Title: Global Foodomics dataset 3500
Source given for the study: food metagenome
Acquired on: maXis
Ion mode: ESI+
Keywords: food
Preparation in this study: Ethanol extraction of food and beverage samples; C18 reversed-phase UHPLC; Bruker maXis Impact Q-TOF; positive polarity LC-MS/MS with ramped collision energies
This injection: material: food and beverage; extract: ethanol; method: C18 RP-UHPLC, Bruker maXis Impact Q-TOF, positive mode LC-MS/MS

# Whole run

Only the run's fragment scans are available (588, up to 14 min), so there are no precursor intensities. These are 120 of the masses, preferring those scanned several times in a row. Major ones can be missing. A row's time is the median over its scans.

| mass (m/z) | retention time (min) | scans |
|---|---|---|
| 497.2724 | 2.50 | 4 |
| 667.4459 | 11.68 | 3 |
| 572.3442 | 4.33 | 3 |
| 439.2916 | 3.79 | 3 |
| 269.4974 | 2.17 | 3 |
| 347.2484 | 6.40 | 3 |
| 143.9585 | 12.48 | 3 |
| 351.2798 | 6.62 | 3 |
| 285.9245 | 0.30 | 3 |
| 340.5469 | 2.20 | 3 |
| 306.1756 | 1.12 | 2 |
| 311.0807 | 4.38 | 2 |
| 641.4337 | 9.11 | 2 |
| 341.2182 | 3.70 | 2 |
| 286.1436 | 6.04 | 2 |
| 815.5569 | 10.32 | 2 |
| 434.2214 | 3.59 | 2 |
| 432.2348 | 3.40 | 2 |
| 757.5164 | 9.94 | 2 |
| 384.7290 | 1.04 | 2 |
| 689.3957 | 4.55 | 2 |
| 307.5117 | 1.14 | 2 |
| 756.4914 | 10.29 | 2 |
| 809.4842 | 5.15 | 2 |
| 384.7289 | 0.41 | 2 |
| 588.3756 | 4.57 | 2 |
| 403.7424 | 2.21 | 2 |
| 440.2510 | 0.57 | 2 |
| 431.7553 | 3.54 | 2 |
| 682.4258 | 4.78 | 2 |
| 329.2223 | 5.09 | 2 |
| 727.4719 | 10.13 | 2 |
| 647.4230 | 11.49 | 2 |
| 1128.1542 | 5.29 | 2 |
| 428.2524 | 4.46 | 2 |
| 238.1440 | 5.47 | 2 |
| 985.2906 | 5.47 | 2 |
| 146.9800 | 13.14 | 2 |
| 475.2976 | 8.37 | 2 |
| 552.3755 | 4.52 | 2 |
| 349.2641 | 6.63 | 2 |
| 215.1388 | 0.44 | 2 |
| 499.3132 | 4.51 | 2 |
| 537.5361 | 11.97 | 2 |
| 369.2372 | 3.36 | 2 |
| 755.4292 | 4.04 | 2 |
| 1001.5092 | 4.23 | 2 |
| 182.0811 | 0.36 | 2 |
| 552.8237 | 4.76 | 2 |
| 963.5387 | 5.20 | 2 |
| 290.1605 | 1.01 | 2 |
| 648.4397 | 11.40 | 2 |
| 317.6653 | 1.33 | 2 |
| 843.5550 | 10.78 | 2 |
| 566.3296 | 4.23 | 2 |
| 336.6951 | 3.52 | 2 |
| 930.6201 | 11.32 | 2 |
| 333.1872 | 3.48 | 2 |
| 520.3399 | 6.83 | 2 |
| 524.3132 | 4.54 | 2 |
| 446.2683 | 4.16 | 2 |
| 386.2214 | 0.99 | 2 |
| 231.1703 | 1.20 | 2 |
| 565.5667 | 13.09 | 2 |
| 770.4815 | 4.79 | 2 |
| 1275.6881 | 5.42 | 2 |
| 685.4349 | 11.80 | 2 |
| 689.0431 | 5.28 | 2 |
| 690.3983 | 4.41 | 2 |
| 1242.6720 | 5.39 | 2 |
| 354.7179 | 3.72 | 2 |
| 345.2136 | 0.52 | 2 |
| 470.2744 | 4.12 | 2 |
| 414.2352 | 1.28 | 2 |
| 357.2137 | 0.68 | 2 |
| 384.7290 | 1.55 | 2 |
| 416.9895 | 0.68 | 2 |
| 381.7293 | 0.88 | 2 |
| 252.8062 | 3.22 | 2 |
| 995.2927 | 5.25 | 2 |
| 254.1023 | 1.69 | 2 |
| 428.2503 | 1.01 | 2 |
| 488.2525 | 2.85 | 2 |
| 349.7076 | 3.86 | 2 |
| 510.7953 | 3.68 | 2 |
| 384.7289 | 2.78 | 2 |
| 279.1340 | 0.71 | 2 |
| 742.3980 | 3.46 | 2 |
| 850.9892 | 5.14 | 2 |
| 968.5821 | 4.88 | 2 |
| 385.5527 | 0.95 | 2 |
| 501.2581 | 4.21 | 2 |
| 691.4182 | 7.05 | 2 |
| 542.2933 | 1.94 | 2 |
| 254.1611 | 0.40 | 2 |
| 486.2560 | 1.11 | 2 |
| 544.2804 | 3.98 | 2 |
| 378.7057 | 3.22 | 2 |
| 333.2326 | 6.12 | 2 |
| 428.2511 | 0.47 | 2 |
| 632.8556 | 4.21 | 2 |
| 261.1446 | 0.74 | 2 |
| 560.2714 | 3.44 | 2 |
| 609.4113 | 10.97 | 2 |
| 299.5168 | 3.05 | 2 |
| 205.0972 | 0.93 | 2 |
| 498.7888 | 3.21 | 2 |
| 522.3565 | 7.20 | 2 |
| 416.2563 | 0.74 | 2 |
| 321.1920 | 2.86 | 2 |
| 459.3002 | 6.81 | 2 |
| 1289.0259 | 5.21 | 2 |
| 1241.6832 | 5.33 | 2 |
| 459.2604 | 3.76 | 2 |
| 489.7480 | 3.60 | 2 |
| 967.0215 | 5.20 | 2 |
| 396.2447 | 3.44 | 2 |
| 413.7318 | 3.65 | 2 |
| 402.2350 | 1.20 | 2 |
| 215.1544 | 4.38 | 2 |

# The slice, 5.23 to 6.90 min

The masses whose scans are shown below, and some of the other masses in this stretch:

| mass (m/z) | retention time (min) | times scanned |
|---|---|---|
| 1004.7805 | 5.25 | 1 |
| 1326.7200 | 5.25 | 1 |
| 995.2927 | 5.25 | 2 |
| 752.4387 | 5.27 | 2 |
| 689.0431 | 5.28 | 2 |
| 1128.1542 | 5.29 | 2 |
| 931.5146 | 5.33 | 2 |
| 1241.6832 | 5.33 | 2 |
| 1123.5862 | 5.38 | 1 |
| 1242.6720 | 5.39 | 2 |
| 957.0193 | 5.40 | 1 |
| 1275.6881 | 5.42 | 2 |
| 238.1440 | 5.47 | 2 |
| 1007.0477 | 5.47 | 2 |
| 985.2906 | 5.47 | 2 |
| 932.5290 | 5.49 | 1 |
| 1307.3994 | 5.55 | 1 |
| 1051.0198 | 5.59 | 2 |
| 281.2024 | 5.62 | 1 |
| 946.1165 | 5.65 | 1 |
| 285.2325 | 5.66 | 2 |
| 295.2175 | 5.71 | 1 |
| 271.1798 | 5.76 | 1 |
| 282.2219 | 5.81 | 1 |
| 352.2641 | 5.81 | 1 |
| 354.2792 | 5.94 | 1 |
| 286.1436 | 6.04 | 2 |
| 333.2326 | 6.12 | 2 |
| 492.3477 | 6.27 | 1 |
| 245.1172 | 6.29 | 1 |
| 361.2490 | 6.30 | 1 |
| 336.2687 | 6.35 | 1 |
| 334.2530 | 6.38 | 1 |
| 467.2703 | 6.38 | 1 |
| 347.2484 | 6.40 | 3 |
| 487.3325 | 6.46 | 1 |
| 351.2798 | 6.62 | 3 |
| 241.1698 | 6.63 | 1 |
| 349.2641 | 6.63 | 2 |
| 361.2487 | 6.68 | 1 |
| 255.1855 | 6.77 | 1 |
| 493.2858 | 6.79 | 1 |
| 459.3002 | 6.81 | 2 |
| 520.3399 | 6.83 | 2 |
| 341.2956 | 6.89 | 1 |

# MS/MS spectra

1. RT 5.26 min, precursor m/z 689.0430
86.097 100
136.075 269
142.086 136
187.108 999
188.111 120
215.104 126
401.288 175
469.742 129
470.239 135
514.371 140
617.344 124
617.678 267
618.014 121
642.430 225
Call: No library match. Formula: undetermined. Low-mass fragments fit 86.097 C5H12N+.

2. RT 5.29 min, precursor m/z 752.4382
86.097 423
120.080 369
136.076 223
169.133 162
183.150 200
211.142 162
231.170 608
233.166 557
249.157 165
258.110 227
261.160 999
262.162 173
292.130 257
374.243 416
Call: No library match. Formula: undetermined. Low-mass fragments fit 169.133 C9H17N2O+, 136.076 C8H10NO+, 86.097 C5H12N+. Often a marker: 136.076 (tyrosine immonium), 86.097 (leucine or isoleucine immonium); isomers are possible.

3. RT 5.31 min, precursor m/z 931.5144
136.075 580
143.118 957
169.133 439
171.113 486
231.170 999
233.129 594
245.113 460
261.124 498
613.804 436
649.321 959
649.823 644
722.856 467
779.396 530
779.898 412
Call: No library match. Formula: undetermined. Low-mass fragments fit 171.113 C8H15N2O2+, 143.118 C7H15N2O+, 136.075 C8H10NO+. Often a marker: 136.075 (tyrosine immonium); isomers are possible.

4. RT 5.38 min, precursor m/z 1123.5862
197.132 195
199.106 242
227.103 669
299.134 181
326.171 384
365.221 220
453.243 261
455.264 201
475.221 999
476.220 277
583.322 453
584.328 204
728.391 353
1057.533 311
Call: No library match. Formula: undetermined.

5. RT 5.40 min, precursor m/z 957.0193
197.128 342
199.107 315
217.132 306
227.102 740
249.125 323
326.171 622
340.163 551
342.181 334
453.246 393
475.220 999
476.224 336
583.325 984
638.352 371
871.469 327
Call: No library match. Formula: undetermined.

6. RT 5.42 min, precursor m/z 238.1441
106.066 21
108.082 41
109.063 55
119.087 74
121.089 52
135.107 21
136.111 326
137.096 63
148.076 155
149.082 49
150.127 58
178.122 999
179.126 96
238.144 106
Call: C13H20NO3+; most likely C13H19NO3 as [M+H]+. No structure assigned. Estimated probability 0.85.
Peak assignments:
m/z 136.111 C9H14N+
m/z 137.096 C9H13O+
m/z 148.076 C9H10NO+
m/z 150.127 C10H16N+
m/z 178.122 C11H16NO+
m/z 238.144 precursor

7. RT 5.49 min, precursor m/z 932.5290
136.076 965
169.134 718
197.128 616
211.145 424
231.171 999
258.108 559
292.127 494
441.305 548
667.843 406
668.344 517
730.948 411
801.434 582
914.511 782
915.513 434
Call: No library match. Formula: undetermined. Low-mass fragments fit 136.076 C8H10NO+. Often a marker: 136.076 (tyrosine immonium); isomers are possible.

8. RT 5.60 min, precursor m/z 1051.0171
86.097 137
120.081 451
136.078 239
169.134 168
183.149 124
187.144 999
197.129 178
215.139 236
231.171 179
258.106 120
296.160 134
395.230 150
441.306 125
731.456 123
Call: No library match. Formula: undetermined. Low-mass fragments fit 169.134 C9H17N2O+, 120.081 C8H10N+, 86.097 C5H12N+. Often a marker: 120.081 (phenylalanine immonium); isomers are possible.

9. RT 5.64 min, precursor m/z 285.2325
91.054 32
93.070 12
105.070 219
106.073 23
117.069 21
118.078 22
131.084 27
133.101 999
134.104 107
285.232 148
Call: The ion is C19H29N2+. Estimated probability 0.94.
Peak assignments:
m/z 105.070 C8H9+
m/z 133.101 C10H13+
m/z 285.232 precursor
Candidates for C19H28N2 [M+H]+, with the chance of each:
CC(C)c1ccc(C2N3CC4(C)CN2CC(C)(C3)C4)cc1 0.18
none of these 0.82

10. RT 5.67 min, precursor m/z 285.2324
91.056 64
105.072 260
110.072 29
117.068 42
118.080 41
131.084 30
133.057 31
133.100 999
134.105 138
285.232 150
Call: The ion is C19H29N2+. Estimated probability 0.94.
Peak assignments:
m/z 133.100 C10H13+
m/z 285.232 precursor
Candidates for C19H28N2 [M+H]+, with the chance of each:
CC(C)c1ccc(C2N3CC4(C)CN2CC(C)(C3)C4)cc1 0.18
none of these 0.82

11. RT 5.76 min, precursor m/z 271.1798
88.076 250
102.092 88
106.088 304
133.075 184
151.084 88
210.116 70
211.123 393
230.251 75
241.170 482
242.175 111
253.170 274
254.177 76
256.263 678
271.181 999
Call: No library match. Formula: undetermined. Precursor loses H2O to 253.170, CH2O to 241.170. Low-mass fragments fit 102.092 C5H12NO+.

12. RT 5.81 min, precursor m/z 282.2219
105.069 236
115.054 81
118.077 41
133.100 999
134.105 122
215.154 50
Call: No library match. Formula: undetermined. Low-mass fragments fit 115.054 C9H7+, 105.069 C8H9+.

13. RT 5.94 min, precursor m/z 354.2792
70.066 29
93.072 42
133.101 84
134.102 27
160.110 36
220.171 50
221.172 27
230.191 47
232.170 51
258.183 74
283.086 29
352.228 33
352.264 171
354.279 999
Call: Tentative composition C24H36NO+.

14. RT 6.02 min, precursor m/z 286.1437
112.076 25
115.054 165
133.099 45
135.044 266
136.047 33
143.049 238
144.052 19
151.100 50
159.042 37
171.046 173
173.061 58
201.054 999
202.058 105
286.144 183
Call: Level 2: Piperine | C17H19NO3 | [M+H]+ | O=C(C=CC=Cc1ccc2c(c1)OCO2)N1CCCCC1.
Peak assignments:
m/z 115.054 C9H7+
m/z 135.044 C8H7O2+
m/z 143.049 C10H7O+
m/z 173.061 C11H9O2+ from *C=CC=Cc1ccc2c(c1)OCO2
m/z 201.054 C12H9O3+ from *C(=O)C=CC=Cc1ccc2c(c1)OCO2
m/z 286.144 precursor

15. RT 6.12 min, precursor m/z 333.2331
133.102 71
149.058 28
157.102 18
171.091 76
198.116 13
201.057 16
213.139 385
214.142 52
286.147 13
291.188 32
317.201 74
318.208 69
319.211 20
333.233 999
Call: Tentative composition C23H29N2+. Estimated probability 0.60.
Peak assignments:
m/z 133.102 C10H13+
m/z 171.091 C11H11N2+
m/z 213.139 C14H17N2+
m/z 317.201 C22H25N2+
m/z 333.233 precursor

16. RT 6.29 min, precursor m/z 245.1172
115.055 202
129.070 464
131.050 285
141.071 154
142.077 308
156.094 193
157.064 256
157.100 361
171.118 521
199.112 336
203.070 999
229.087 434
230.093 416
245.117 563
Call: C15H17O3+; most likely C15H16O3 as [M+H]+. No structure assigned. Estimated probability 0.95.
Peak assignments:
m/z 115.055 C9H7+
m/z 129.070 C10H9+
m/z 131.050 C9H7O+
m/z 141.071 C11H9+
m/z 156.094 C12H12+•
m/z 199.112 C14H15O+
m/z 203.070 C12H11O3+
m/z 229.087 C14H13O3+
m/z 230.093 C14H14O3+•
m/z 245.117 precursor

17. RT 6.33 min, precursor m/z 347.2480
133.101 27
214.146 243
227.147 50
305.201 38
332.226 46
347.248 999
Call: The ion is C24H31N2+. Estimated probability 0.93.
Peak assignments:
m/z 133.101 C10H13+
m/z 214.146 C14H18N2+•
m/z 305.201 C21H25N2+
m/z 332.226 C23H28N2+•
m/z 347.248 precursor
Candidates, with the chance of each:
Cc1cc(C)c(C[n+]2cn(-c3c(C)cc(C)cc3C)c(C)c2C)c(C)c1 as [M]+ 0.10
Cc1cc(C)c(C[n+]2cn(-c3ccccc3C(C)C)c(C)c2C)c(C)c1 as [M]+ 0.05
Cc1cc(C)cc(CC2=NN=C(CCc3ccccc3C(C)C)C2C)c1 as [M+H]+ 0.04
none of these 0.81

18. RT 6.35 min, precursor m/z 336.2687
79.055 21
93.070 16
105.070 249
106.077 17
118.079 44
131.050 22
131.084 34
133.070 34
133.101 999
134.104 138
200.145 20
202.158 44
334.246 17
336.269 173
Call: The ion is C24H34N+. Estimated probability 0.97.
Peak assignments:
m/z 105.070 C8H9+
m/z 133.101 C10H13+
m/z 336.269 precursor

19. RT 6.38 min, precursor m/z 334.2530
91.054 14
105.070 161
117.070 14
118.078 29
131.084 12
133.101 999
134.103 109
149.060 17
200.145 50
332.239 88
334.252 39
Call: Tentative composition C24H32N+. Estimated probability 0.84.
Peak assignments:
m/z 105.070 C8H9+
m/z 133.101 C10H13+
m/z 334.252 precursor

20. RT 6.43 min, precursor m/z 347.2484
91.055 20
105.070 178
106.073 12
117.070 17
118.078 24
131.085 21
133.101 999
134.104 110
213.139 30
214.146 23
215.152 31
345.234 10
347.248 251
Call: Tentative composition C24H31N2+. A better scan would help confirm this. Estimated probability 0.89.
Peak assignments:
m/z 105.070 C8H9+
m/z 133.101 C10H13+
m/z 347.248 precursor
Candidates, with the chance of each:
Cc1cc(C)c(C[n+]2cn(-c3c(C)cc(C)cc3C)c(C)c2C)c(C)c1 as [M]+ 0.08
Cc1cc(C)c(C[n+]2cn(-c3ccccc3C(C)C)c(C)c2C)c(C)c1 as [M]+ 0.04
Cc1cc(C)cc(CC2=NN=C(CCc3ccccc3C(C)C)C2C)c1 as [M+H]+ 0.03
none of these 0.85

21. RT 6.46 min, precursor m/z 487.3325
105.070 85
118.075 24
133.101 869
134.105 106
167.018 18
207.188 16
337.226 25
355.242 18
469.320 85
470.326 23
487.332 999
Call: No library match. Ranked ion formulas (unconfirmed): C32H43N2O2+ 0.63. If right, neutral C32H42N2O2, [M+H]+. If C32H43N2O2+: assigned ions: 133.101 C10H13+, 105.070 C8H9+.

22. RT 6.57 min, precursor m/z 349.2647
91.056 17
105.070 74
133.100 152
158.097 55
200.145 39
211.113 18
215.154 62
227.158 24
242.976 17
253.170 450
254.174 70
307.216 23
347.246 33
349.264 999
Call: Tentative composition C24H33N2+. A better scan would help confirm this. Estimated probability 0.61.
Peak assignments:
m/z 105.070 C8H9+
m/z 158.097 C11H12N+
m/z 215.154 C14H19N2+
m/z 253.170 C17H21N2+
m/z 349.264 precursor

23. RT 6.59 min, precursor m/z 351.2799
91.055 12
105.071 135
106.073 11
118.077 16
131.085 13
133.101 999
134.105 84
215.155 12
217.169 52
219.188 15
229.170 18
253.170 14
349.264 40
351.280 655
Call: C24H35N2+; most likely C24H34N2 as [M+H]+. No structure assigned. Estimated probability 0.83.
Peak assignments:
m/z 105.071 C8H9+
m/z 133.101 C10H13+
m/z 351.280 precursor
Candidates for C24H34N2 [M+H]+, with the chance of each:
1,4-bis[(4-propan-2-ylphenyl)methyl]piperazine, CC(C)c1ccc(CN2CCN(Cc3ccc(C(C)C)cc3)CC2)cc1 0.28
none of these 0.72

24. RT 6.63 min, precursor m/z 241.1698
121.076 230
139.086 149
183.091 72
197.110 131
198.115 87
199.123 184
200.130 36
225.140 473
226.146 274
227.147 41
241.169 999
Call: C16H21N2+; most likely C16H20N2 as [M+H]+. No structure assigned. Estimated probability 0.93.
Peak assignments:
m/z 121.076 C7H9N2+
m/z 183.091 C12H11N2+
m/z 198.115 C13H14N2+•
m/z 199.123 C13H15N2+
m/z 226.146 C15H18N2+•
m/z 241.169 precursor

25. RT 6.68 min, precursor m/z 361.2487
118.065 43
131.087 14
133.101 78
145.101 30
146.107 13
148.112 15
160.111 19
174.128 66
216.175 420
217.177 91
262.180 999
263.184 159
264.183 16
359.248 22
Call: C21H33N2O3+; most likely C21H32N2O3 as [M+H]+. No structure assigned. Estimated probability 0.70. Likely class: Benzodioxoles. A better scan would help confirm this.
Peak assignments:
m/z 118.065 C8H8N+
m/z 133.101 C10H13+
m/z 174.128 C12H16N+
m/z 216.175 C15H22N+
m/z 262.180 C16H24NO2+

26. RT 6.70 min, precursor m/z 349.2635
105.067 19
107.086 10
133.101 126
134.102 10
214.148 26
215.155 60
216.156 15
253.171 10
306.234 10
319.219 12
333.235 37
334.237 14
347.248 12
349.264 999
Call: Tentative composition C24H33N2+. Estimated probability 0.76.
Peak assignments:
m/z 107.086 C8H11+
m/z 133.101 C10H13+
m/z 215.155 C14H19N2+
m/z 349.264 precursor

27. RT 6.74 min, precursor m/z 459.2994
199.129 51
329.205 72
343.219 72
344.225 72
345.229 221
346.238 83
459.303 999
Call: Tentative composition C30H39N2O2+. A better scan would help confirm this.

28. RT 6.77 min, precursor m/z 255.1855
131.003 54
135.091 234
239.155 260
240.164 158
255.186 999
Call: 4,4'-Methylenebis(N,N-dimethylaniline), CN(C)c1ccc(Cc2ccc(N(C)C)cc2)cc1; C17H22N2, [M+H]+. No standard was run. Estimated probability 0.96. Likely class: Benzene and substituted derivatives.
Peak assignments:
m/z 135.091 C8H11N2+
m/z 239.155 C16H19N2+
m/z 255.186 precursor
Candidates for C17H22N2 [M+H]+, with the chance of each:
4,4'-Methylenebis(N,N-dimethylaniline), CN(C)c1ccc(Cc2ccc(N(C)C)cc2)cc1 0.96
none of these 0.04

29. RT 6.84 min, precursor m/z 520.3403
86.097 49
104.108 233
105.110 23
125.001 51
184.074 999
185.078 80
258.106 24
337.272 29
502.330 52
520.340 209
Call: Lipid: LPC 18:2 (C26H50NO7P, [M+H]+).
Peak assignments:
m/z 86.097 C5H12N+
m/z 104.108 C5H14NO+
m/z 125.001 C2H6O4P+
m/z 184.074 C5H15NO4P+
m/z 502.330 C26H49NO6P+
m/z 520.340 precursor

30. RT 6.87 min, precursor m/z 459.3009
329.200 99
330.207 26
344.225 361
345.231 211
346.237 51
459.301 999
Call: Tentative composition C30H39N2O2+. Estimated probability 0.88.
Peak assignments:
m/z 344.225 C24H28N2+•
m/z 459.301 precursor
Candidates, with the chance of each:
CCOC(=O)CCC[N+]1=c2cc3c(cc2C(C)=CC1(C)C)=Cc1ccc(N(C)C)cc1C3(C)C as [M]+ 0.24
CCCCCCCc1ccc(-c2ncc(-c3ccc(CCCCCCC(=O)O)cc3)cn2)cc1 as [M+H]+ 0.05
none of these 0.71

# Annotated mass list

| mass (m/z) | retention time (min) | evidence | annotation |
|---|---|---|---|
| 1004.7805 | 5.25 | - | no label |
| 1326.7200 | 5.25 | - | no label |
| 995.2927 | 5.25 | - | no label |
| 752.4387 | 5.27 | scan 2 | no label |
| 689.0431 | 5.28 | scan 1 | no label |
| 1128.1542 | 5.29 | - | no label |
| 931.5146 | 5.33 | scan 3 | no label |
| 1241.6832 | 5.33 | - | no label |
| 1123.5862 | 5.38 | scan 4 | no label |
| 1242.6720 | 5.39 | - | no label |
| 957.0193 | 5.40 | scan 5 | no label |
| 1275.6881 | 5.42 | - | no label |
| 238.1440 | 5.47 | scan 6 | probably C13H19NO3 [M+H]+ |
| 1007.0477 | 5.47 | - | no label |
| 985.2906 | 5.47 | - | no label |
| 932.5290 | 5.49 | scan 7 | no label |
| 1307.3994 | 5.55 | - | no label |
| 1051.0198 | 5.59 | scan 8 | no label |
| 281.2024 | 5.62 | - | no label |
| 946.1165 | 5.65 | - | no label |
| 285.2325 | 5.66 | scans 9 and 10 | C19H29N2+ |
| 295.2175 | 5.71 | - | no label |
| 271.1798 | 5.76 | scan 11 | no label |
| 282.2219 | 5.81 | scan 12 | no label |
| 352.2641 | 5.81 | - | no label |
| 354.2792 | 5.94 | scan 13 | tentatively C24H36NO+ |
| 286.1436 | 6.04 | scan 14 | putatively Piperine, C17H19NO3 [M+H]+ |
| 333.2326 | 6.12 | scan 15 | tentatively C23H29N2+ |
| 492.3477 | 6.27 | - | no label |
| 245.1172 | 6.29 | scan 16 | probably C15H16O3 [M+H]+ |
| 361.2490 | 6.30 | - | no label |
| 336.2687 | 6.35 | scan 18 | C24H34N+ |
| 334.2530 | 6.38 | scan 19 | tentatively C24H32N+ |
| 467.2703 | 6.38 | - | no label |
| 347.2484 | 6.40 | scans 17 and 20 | C24H31N2+ |
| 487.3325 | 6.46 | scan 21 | no label |
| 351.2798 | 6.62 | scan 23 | probably C24H34N2 [M+H]+ |
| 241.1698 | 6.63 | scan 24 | probably C16H20N2 [M+H]+ |
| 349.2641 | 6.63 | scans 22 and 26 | tentatively C24H33N2+ |
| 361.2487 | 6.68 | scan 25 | probably C21H32N2O3 [M+H]+ |
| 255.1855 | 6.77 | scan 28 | 4,4'-Methylenebis(N,N-dimethylaniline), C17H22N2 [M+H]+ |
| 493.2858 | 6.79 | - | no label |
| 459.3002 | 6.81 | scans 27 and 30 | tentatively C30H39N2O2+ |
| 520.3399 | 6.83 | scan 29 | LPC 18:2, C26H50NO7P [M+H]+ |
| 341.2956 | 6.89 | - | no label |